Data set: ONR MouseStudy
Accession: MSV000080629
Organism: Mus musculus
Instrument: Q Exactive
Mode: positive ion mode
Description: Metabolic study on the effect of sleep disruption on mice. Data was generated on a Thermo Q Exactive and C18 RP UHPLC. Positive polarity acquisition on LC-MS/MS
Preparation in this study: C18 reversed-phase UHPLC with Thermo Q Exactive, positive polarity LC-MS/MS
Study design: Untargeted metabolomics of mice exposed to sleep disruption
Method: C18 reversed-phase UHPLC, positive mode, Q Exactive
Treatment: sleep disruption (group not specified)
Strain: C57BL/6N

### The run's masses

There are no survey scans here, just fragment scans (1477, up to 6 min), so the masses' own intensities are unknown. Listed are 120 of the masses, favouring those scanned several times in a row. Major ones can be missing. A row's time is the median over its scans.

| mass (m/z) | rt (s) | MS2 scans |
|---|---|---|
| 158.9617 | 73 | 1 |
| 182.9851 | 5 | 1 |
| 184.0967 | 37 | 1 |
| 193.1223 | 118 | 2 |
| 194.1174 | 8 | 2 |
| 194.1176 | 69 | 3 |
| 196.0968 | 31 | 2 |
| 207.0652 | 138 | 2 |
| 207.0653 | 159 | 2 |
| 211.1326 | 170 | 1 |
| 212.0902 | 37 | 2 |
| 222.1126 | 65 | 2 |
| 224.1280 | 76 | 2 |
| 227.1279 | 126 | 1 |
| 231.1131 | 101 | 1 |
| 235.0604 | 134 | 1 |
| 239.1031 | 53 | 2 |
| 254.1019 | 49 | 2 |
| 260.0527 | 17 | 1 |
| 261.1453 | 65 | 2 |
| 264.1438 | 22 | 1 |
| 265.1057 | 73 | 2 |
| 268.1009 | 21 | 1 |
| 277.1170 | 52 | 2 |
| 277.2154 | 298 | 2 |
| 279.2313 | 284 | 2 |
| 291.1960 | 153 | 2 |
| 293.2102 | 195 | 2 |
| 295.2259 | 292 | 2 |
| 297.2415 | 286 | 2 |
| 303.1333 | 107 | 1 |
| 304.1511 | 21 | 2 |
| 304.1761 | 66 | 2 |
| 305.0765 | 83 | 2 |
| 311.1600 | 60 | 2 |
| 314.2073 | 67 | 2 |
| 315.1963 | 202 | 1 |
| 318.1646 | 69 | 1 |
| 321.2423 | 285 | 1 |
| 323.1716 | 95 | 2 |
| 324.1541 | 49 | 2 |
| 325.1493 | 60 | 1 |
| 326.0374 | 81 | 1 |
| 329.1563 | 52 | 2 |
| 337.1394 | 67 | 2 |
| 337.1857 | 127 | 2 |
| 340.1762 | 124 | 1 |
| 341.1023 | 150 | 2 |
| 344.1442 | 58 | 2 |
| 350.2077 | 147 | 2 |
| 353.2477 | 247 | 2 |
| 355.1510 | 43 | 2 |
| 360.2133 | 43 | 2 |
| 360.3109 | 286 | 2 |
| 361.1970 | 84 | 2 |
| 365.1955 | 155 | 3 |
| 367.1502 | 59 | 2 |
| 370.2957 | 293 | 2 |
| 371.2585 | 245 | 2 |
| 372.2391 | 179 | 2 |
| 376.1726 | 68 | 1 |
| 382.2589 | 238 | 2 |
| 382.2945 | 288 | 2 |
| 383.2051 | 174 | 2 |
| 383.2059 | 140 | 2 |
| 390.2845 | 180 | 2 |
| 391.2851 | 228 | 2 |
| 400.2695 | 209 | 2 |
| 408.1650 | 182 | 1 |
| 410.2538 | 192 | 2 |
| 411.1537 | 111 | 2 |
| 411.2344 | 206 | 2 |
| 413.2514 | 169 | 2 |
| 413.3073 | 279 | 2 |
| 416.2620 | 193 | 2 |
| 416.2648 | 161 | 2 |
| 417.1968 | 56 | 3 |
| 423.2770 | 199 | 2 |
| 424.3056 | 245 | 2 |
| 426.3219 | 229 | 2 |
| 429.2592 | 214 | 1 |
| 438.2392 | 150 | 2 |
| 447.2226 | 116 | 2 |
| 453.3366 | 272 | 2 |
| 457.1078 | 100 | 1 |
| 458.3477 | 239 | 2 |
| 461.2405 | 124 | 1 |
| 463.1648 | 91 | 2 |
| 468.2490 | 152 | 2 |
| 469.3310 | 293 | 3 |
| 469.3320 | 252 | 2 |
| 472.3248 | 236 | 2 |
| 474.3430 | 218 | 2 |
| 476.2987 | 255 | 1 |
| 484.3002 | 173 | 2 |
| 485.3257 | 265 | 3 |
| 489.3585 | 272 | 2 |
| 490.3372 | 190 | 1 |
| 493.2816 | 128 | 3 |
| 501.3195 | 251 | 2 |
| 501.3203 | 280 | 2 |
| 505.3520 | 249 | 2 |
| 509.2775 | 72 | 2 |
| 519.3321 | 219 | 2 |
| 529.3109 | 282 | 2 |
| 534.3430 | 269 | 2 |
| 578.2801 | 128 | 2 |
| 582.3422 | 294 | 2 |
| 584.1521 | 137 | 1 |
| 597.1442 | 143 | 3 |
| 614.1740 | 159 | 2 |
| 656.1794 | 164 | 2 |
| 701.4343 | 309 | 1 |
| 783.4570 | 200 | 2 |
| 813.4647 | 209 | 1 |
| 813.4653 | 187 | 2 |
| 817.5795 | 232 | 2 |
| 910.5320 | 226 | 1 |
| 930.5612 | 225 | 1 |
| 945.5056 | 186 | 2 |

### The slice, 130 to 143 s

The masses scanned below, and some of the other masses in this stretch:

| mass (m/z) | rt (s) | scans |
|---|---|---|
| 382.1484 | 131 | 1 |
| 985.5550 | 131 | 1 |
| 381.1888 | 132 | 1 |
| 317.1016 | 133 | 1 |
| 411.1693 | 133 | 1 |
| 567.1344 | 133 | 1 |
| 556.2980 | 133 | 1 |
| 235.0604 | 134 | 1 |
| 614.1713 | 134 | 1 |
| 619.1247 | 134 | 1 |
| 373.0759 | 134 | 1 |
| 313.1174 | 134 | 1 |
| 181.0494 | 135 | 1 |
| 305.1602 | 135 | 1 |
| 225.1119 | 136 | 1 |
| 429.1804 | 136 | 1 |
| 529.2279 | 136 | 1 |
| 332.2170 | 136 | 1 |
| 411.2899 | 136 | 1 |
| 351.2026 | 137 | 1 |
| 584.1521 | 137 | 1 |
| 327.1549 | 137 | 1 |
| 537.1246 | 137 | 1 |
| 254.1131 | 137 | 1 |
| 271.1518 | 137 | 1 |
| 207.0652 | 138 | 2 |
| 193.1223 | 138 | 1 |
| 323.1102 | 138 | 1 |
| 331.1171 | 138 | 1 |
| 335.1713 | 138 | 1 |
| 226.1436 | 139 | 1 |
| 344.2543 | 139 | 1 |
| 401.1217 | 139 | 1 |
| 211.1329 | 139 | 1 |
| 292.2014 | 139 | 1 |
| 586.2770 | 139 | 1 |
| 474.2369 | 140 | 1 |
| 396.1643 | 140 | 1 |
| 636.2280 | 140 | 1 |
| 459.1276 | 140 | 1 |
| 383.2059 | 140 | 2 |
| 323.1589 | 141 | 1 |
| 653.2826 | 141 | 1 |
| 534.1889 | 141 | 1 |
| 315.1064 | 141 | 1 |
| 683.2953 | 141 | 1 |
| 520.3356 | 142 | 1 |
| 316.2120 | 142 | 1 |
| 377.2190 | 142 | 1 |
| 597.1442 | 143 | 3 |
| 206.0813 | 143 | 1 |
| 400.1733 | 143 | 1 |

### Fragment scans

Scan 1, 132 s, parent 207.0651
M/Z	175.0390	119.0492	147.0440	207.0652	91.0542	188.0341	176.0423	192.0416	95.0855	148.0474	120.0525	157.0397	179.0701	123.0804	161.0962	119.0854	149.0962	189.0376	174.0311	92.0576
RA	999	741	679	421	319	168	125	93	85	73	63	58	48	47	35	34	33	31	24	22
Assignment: Ion formula C11H11O4+; adduct and structure open. (p = 1.00). Likely class: Cinnamic acids and derivatives.
Annotated peaks:
  91.0542 = C7H7+
  119.0492 = C8H7O+
  123.0804 = C8H11O+
  147.0440 = C9H7O2+
  175.0390 = C10H7O3+
  179.0701 = C10H11O3+
  207.0652 = C11H11O4+ precursor

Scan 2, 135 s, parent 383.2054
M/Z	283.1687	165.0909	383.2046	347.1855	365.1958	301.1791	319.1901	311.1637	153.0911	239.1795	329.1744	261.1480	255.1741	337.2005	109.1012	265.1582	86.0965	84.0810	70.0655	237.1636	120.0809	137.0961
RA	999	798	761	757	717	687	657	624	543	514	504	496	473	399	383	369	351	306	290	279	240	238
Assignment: Precursor loses H2O to 365.1958, 2 H2O to 347.1855, 3 H2O to 329.1744, CH2O2 + H2O to 319.1901. Fragments with one fitting formula: 120.0809 C8H10N+, 109.1012 C8H13+, 86.0965 C5H12N+, 84.0810 C5H10N+, 70.0655 C4H8N+. Candidate ion formulas, none certain: C21H27N4O3+ 0.12. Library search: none.

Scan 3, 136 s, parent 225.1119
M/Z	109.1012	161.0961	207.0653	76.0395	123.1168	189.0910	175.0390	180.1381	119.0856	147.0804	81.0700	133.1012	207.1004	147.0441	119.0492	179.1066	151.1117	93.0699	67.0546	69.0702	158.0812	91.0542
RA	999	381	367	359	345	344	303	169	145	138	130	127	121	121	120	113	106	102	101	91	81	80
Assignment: Ion formula C12H17O4+; adduct and structure open. (p = 0.99).
Annotated peaks:
  67.0546 = C5H7+
  69.0702 = C5H9+
  81.0700 = C6H9+
  91.0542 = C7H7+
  93.0699 = C7H9+
  109.1012 = C8H13+
  119.0492 = C8H7O+
  119.0856 = C9H11+
  123.1168 = C9H15+
  133.1012 = C10H13+
  147.0441 = C9H7O2+
  147.0804 = C10H11O+
  151.1117 = C10H15O+
  161.0961 = C11H13O+
  179.1066 = C11H15O2+
  189.0910 = C12H13O2+
  207.1004 = C12H15O3+
Chance of each structure for C12H16O4 [M+H]+:
  CC12CCC(C(=C(O)C(=O)O)C1=O)C2(C)C, p=23%
  CC1(C)C2CCC1(C)C1(O)C(=O)OC(=O)C21, p=5%
  none of these, p=72%

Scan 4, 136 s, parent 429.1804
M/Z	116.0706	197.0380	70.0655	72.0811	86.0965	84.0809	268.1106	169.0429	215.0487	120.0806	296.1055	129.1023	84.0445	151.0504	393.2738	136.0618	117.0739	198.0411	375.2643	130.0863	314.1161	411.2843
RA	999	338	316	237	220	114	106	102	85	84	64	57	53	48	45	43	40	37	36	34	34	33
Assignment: Ion formula probably C18H29N4O6S+. (p = 0.66).
Annotated peaks:
  70.0655 = C4H8N+
  72.0811 = C4H10N+
  84.0445 = C4H6NO+
  84.0809 = C5H10N+
  86.0965 = C5H12N+
  116.0706 = C5H10NO2+
  120.0806 = C8H10N+
  129.1023 = C6H13N2O+
  151.0504 = C7H7N2O2+
  169.0429 = C7H9N2OS+
  268.1106 = C12H18N3O2S+
  296.1055 = C13H18N3O3S+

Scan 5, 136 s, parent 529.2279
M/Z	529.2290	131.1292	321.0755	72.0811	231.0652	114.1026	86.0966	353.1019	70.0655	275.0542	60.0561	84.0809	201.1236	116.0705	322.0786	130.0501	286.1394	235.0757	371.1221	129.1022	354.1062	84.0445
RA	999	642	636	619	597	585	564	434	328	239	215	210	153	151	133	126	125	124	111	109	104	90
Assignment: Ion formula probably C26H33N4O8+. (p = 0.54).
Annotated peaks:
  70.0655 = C4H8N+
  72.0811 = C4H10N+
  84.0445 = C4H6NO+
  84.0809 = C5H10N+
  86.0966 = C5H12N+
  114.1026 = C5H12N3+
  116.0705 = C5H10NO2+
  129.1022 = C6H13N2O+
  130.0501 = C5H8NO3+
  131.1292 = C5H15N4+
  201.1236 = C9H17N2O3+
  235.0757 = C16H11O2+
  275.0542 = C14H11O6+
  286.1394 = C12H20N3O5+
  321.0755 = C19H13O5+
  353.1019 = C20H17O6+
  529.2290 = C26H33N4O8+ precursor

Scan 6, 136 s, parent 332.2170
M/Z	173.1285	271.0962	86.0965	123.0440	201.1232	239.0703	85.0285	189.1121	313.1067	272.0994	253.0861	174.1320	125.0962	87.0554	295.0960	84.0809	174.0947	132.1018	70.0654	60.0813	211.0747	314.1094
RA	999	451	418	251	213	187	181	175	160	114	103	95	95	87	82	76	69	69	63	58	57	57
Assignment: Likely formula C15H29N3O5 ([M+H]+, ion C15H30N3O5+). A better scan would help confirm this. (p = 0.90).
Annotated peaks:
  60.0813 = C3H10N+
  70.0654 = C4H8N+
  84.0809 = C5H10N+
  85.0285 = C4H5O2+
  86.0965 = C5H12N+
  87.0554 = C3H7N2O+
  123.0440 = C7H7O2+
  125.0962 = C8H13O+
  132.1018 = C6H14NO2+
  173.1285 = C8H17N2O2+
  189.1121 = C9H17O4+
  201.1232 = C9H17N2O3+

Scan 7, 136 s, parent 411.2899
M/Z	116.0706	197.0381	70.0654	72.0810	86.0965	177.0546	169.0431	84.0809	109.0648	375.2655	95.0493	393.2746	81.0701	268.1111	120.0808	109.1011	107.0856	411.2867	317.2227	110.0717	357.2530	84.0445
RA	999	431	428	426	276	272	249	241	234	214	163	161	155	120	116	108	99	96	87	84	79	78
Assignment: Fragments with one fitting formula: 120.0808 C8H10N+, 116.0706 C5H10NO2+, 109.1011 C8H13+, 107.0856 C8H11+, 86.0965 C5H12N+, 84.0809 C5H10N+, 84.0445 C4H6NO+, 81.0701 C6H9+, 72.0810 C4H10N+, 70.0654 C4H8N+. No confident formula. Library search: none.

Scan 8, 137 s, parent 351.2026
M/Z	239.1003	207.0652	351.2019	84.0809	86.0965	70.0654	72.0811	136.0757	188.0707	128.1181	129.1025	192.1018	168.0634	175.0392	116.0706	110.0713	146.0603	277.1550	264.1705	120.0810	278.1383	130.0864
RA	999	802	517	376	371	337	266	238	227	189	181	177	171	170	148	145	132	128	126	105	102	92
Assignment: Ion formula probably C17H27N4O4+. (p = 0.53).
Annotated peaks:
  70.0654 = C4H8N+
  72.0811 = C4H10N+
  84.0809 = C5H10N+
  86.0965 = C5H12N+
  110.0713 = C5H8N3+
  116.0706 = C5H10NO2+
  120.0810 = C8H10N+
  128.1181 = C6H14N3+
  129.1025 = C6H13N2O+
  130.0864 = C6H12NO2+
  136.0757 = C8H10NO+
  146.0603 = C9H8NO+
  168.0634 = C6H8N4O2+•
  175.0392 = C10H7O3+
  188.0707 = C11H10NO2+
  192.1018 = C11H14NO2+
  207.0652 = C11H11O4+
  264.1705 = C14H22N3O2+
  277.1550 = C15H21N2O3+
  278.1383 = C15H20NO4+
  351.2019 = C17H27N4O4+ precursor

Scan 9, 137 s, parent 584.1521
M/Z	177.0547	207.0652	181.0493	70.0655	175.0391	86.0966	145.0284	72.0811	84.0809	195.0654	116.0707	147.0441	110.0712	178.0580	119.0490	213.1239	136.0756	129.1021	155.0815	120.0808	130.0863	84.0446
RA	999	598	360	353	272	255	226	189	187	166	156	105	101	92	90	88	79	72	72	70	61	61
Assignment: Fragments with one fitting formula: 120.0808 C8H10N+, 116.0707 C5H10NO2+, 86.0966 C5H12N+, 84.0809 C5H10N+, 84.0446 C4H6NO+, 72.0811 C4H10N+, 70.0655 C4H8N+. No confident formula. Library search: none.

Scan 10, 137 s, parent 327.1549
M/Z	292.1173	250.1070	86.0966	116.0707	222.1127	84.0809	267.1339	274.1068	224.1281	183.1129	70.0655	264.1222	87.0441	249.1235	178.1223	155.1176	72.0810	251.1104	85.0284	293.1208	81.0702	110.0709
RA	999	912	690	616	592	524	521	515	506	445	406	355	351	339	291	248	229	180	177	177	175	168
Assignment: Precursor loses H2O + NH3 to 292.1173, C2H4O2 to 267.1339. Fragments with one fitting formula: 116.0707 C5H10NO2+, 110.0709 C5H8N3+, 87.0441 C4H7O2+, 86.0966 C5H12N+, 85.0284 C4H5O2+, 84.0809 C5H10N+, 81.0702 C6H9+, 72.0810 C4H10N+, 70.0655 C4H8N+. Candidate ion formulas, none certain: C15H23N2O6+ 0.47. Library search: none.

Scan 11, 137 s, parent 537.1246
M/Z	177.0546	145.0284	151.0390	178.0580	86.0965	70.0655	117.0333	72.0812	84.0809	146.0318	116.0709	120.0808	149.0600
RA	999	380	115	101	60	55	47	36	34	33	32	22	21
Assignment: Ion formula probably C24H25O14+. (p = 0.66).
Annotated peaks:
  117.0333 = C8H5O+
  145.0284 = C9H5O2+
  151.0390 = C8H7O3+
  177.0546 = C10H9O3+

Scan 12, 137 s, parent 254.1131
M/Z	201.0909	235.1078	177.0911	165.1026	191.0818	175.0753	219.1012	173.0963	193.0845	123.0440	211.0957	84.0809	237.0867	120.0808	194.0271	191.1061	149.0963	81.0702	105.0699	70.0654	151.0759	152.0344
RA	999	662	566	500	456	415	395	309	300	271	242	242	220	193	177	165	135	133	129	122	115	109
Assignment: Ion formula probably C11H16N3O4+. (p = 0.53).
Annotated peaks:
  70.0654 = C4H8N+
  81.0702 = C6H9+
  84.0809 = C5H10N+
  105.0699 = C8H9+
  120.0808 = C8H10N+
  123.0440 = C7H7O2+
  149.0963 = C10H13O+
  151.0759 = C9H11O2+
  152.0344 = C7H6NO3+
  165.1026 = C9H13N2O+
  191.0818 = C10H11N2O2+
  191.1061 = C10H13N3O+•
  193.0845 = C9H11N3O2+•
  201.0909 = C11H11N3O+•
  219.1012 = C11H13N3O2+•
  237.0867 = C11H13N2O4+

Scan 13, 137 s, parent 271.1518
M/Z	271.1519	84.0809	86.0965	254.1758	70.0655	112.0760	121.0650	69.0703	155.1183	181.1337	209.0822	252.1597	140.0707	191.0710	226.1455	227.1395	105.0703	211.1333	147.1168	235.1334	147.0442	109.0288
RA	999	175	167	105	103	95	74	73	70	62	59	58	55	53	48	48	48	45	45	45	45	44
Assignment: Ion formula probably C10H19N6O3+. This spectrum alone may not be enough to confirm it. (p = 0.59).
Annotated peaks:
  69.0703 = C5H9+
  70.0655 = C4H8N+
  84.0809 = C5H10N+
  86.0965 = C5H12N+
  109.0288 = C6H5O2+
  112.0760 = C6H10NO+
  140.0707 = C7H10NO2+
  155.1183 = C8H15N2O+
  271.1519 = C10H19N6O3+ precursor

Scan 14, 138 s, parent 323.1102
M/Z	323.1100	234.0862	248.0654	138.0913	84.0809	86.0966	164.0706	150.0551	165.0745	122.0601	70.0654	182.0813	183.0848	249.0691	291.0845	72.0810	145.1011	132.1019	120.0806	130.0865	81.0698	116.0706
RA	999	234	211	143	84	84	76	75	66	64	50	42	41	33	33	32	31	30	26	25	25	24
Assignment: Precursor loses CH4O to 291.0845. Fragments with one fitting formula: 145.1011 C11H13+, 130.0865 C6H12NO2+, 120.0806 C8H10N+, 116.0706 C5H10NO2+, 86.0966 C5H12N+, 84.0809 C5H10N+, 81.0698 C6H9+, 72.0810 C4H10N+, 70.0654 C4H8N+. No confident formula. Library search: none.

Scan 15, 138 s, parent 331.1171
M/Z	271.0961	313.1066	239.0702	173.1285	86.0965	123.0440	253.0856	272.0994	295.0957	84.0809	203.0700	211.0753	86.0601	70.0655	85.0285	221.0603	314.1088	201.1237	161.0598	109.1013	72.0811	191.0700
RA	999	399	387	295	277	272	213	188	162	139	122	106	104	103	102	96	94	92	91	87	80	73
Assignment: Precursor loses H2O to 313.1066, 2 H2O to 295.0957, C2H4O2 to 271.0961. Fragments with one fitting formula: 109.1013 C8H13+, 86.0965 C5H12N+, 86.0601 C4H8NO+, 85.0285 C4H5O2+, 84.0809 C5H10N+, 72.0811 C4H10N+, 70.0655 C4H8N+. Candidate ion formulas, none certain: C10H25N2O6P2+ 0.17. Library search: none.

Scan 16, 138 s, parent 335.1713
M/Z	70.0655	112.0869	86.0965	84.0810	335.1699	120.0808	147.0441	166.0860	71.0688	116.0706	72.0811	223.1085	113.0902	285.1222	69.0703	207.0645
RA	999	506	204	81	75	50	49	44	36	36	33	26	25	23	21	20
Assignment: Ion formula probably C16H23N4O4+. (p = 0.66).
Annotated peaks:
  70.0655 = C4H8N+
  84.0810 = C5H10N+
  86.0965 = C5H12N+
  112.0869 = C5H10N3+
  120.0808 = C8H10N+
  147.0441 = C9H7O2+
  166.0860 = C9H12NO2+
  335.1699 = C16H23N4O4+ precursor

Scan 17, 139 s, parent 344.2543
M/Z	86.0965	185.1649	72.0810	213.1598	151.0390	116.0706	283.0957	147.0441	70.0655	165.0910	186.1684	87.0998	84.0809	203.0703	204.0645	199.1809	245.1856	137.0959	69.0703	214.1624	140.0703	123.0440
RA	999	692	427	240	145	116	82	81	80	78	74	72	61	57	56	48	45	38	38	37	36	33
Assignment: Likely formula C17H33N3O4 ([M+H]+, ion C17H34N3O4+). (p = 0.95). Likely class: Polypeptides.
Annotated peaks:
  70.0655 = C4H8N+
  72.0810 = C4H10N+
  84.0809 = C5H10N+
  86.0965 = C5H12N+
  116.0706 = C5H10NO2+
  147.0441 = C9H7O2+
  151.0390 = C8H7O3+
  165.0910 = C10H13O2+
  185.1649 = C10H21N2O+
  199.1809 = C11H23N2O+
  213.1598 = C11H21N2O2+
  245.1856 = C12H25N2O3+
Chance of each structure for C17H33N3O4 [M+H]+:
  Val-Ile-Ile, CCC(C)C(NC(=O)C(NC(=O)C(N)C(C)C)C(C)CC)C(=O)O, p=6%
  Val-Ile-Leu, CCC(C)C(NC(=O)C(N)C(C)C)C(=O)NC(CC(C)C)C(=O)O, p=4%
  Val-Leu-Ile, CCC(C)C(NC(=O)C(CC(C)C)NC(=O)C(N)C(C)C)C(=O)O, p=3%
  none of these, p=87%

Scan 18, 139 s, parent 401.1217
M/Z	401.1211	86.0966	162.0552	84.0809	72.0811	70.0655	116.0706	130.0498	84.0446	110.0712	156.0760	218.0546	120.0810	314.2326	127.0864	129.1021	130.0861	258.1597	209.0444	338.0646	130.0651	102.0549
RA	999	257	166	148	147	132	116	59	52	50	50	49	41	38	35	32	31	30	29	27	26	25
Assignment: Fragments with one fitting formula: 156.0760 C6H10N3O2+, 130.0651 C9H8N+, 130.0498 C5H8NO3+, 120.0810 C8H10N+, 116.0706 C5H10NO2+, 102.0549 C4H8NO2+, 86.0966 C5H12N+, 84.0809 C5H10N+, 84.0446 C4H6NO+, 72.0811 C4H10N+, 70.0655 C4H8N+. No confident formula. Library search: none.

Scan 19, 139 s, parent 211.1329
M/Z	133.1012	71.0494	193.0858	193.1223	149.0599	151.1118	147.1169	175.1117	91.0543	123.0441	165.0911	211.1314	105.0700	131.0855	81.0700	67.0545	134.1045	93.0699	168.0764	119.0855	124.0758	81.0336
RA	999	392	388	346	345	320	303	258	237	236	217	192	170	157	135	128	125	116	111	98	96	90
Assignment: Likely formula C12H18O3 ([M+H]+, ion C12H19O3+). (p = 0.92).
Annotated peaks:
  67.0545 = C5H7+
  71.0494 = C4H7O+
  81.0336 = C5H5O+
  81.0700 = C6H9+
  91.0543 = C7H7+
  93.0699 = C7H9+
  105.0700 = C8H9+
  119.0855 = C9H11+
  123.0441 = C7H7O2+
  131.0855 = C10H11+
  133.1012 = C10H13+
  147.1169 = C11H15+
  149.0599 = C9H9O2+
  151.1118 = C10H15O+
  165.0911 = C10H13O2+
  175.1117 = C12H15O+
  193.1223 = C12H17O2+
  211.1314 = C12H19O3+ precursor

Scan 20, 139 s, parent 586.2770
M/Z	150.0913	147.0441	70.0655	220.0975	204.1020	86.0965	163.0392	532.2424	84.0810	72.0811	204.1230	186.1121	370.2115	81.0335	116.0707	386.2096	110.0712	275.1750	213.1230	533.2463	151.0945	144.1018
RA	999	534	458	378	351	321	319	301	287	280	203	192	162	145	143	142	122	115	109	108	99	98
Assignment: Fragments with one fitting formula: 116.0707 C5H10NO2+, 86.0965 C5H12N+, 84.0810 C5H10N+, 72.0811 C4H10N+, 70.0655 C4H8N+. No confident formula. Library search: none.

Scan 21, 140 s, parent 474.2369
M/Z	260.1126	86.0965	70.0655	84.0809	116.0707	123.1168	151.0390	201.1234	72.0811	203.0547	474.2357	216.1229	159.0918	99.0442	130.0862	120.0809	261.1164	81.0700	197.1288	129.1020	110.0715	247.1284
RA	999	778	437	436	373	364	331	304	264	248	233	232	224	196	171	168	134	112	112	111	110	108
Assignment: Fragments with one fitting formula: 159.0918 C10H11N2+, 123.1168 C9H15+, 120.0809 C8H10N+, 116.0707 C5H10NO2+, 86.0965 C5H12N+, 84.0809 C5H10N+, 81.0700 C6H9+, 72.0811 C4H10N+, 70.0655 C4H8N+. No confident formula. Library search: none.

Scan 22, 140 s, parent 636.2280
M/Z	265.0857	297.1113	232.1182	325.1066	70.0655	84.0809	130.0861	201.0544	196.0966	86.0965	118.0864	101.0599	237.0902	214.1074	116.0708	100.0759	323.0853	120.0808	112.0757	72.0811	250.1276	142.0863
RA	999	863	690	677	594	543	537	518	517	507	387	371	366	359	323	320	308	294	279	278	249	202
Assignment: Fragments with one fitting formula: 120.0808 C8H10N+, 118.0864 C5H12NO2+, 116.0708 C5H10NO2+, 86.0965 C5H12N+, 84.0809 C5H10N+, 72.0811 C4H10N+, 70.0655 C4H8N+. Candidate ion formulas, none certain: C30H38NO14+ 0.31. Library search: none.

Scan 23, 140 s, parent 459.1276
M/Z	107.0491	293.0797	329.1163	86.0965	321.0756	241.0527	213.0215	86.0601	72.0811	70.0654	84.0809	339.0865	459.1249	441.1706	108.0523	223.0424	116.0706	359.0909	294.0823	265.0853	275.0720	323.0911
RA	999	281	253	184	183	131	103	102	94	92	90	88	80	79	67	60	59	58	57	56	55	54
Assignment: Fragments with one fitting formula: 116.0706 C5H10NO2+, 86.0965 C5H12N+, 86.0601 C4H8NO+, 84.0809 C5H10N+, 72.0811 C4H10N+, 70.0654 C4H8N+. Candidate ion formulas, none certain: C17H24N4O9P+ 0.15. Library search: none.

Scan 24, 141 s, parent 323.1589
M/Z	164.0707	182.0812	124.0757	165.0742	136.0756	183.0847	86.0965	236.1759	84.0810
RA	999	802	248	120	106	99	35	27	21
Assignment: Ion formula probably C16H23N2O5+. (p = 0.51).
Annotated peaks:
  124.0757 = C7H10NO+
  136.0756 = C8H10NO+
  164.0707 = C9H10NO2+
  182.0812 = C9H12NO3+

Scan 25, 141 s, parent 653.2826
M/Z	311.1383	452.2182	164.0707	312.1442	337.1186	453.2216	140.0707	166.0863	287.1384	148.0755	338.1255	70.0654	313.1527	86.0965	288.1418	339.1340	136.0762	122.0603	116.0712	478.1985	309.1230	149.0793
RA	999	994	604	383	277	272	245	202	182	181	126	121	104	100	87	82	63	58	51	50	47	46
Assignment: Fragments with one fitting formula: 136.0762 C8H10NO+, 122.0603 C7H8NO+, 116.0712 C5H10NO2+, 86.0965 C5H12N+, 70.0654 C4H8N+. No confident formula. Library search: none.

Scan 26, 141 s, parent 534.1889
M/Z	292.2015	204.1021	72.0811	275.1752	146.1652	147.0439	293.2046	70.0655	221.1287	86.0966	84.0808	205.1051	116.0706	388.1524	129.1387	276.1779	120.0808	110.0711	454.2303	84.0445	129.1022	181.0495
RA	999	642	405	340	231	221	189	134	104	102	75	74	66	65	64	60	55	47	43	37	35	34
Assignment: Likely formula C25H31N3O8S ([M+H]+, ion C25H32N3O8S+). (p = 0.88).
Annotated peaks:
  70.0655 = C4H8N+
  72.0811 = C4H10N+
  84.0808 = C5H10N+
  86.0966 = C5H12N+
  110.0711 = C5H8N3+
  116.0706 = C5H10NO2+
  120.0808 = C8H10N+
  129.1387 = C7H17N2+
  146.1652 = C7H20N3+
  147.0439 = C9H7O2+
  204.1021 = C12H14NO2+
  221.1287 = C12H17N2O2+
  275.1752 = C16H23N2O2+
  292.2015 = C16H26N3O2+
Chance of each structure for C25H31N3O8S [M+H]+:
  O=C(C=Cc1ccc(O)cc1)NCCCCNCCCNC(=O)C=Cc1ccc(O)c(OS(=O)(=O)O)c1 (in silico), p=12%
  O=C(C=Cc1ccc(O)cc1)NCCCCNCCCNC(=O)C=Cc1ccc(OS(=O)(=O)O)c(O)c1 (in silico), p=5%
  none of these, p=83%

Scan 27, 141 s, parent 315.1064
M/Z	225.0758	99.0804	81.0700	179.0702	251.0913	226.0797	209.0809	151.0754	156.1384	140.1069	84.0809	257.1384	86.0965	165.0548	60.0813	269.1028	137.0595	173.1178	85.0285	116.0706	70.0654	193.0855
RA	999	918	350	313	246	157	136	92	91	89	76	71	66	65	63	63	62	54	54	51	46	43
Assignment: Precursor loses CH2O2 + H2O to 251.0913. Fragments with one fitting formula: 173.1178 C9H17O3+, 116.0706 C5H10NO2+, 86.0965 C5H12N+, 85.0285 C4H5O2+, 84.0809 C5H10N+, 81.0700 C6H9+, 60.0813 C3H10N+. No confident formula. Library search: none.

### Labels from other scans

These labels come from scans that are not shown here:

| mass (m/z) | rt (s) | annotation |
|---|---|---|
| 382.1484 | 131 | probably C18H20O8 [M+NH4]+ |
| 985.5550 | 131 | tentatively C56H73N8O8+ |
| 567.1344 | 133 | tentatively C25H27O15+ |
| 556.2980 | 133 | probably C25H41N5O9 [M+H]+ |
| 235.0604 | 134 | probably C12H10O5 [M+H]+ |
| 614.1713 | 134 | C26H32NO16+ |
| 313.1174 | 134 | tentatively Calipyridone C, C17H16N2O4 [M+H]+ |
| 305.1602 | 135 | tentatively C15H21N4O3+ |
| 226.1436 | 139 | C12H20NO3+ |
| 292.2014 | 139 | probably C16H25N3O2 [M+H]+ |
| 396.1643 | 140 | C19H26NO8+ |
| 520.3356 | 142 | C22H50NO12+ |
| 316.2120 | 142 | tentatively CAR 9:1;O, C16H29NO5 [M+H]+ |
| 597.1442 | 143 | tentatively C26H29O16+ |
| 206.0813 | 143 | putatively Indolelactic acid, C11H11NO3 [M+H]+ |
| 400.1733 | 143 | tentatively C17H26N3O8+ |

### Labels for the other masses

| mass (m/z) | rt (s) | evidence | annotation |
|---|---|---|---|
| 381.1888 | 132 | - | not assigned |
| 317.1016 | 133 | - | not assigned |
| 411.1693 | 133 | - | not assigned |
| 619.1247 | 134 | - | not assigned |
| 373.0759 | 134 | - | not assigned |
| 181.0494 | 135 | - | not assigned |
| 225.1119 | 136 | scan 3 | C12H17O4+ |
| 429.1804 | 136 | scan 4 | tentatively C18H29N4O6S+ |
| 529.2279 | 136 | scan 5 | tentatively C26H33N4O8+ |
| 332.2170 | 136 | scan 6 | probably C15H29N3O5 [M+H]+ |
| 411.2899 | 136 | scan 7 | not assigned |
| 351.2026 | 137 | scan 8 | tentatively C17H27N4O4+ |
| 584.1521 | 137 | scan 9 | not assigned |
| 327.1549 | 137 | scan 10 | not assigned |
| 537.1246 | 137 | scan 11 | tentatively C24H25O14+ |
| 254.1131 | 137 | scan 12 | tentatively C11H16N3O4+ |
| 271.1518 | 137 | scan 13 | tentatively C10H19N6O3+ |
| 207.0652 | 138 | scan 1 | C11H11O4+ |
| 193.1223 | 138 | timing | probably [M+H-H2O]+ of the molecule that gives 211.1329 (C12H18O3) |
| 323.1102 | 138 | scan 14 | not assigned |
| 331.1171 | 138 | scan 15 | not assigned |
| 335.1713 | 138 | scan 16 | tentatively C16H23N4O4+ |
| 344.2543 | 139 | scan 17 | probably C17H33N3O4 [M+H]+ |
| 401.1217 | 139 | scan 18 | not assigned |
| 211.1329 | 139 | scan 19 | probably C12H18O3 [M+H]+ |
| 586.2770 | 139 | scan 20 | not assigned |
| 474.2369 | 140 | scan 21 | not assigned |
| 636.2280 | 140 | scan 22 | not assigned |
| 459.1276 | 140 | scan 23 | not assigned |
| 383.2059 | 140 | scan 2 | not assigned |
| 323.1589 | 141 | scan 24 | tentatively C16H23N2O5+ |
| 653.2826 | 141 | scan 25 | not assigned |
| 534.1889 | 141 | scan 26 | probably C25H31N3O8S [M+H]+ |
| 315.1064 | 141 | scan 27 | not assigned |
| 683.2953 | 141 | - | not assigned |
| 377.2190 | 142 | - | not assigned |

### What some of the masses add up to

- At 139 s, 2 masses probably come from one molecule, C12H18O3: 211.1329 [M+H]+ and 193.1223 [M+H-H2O]+.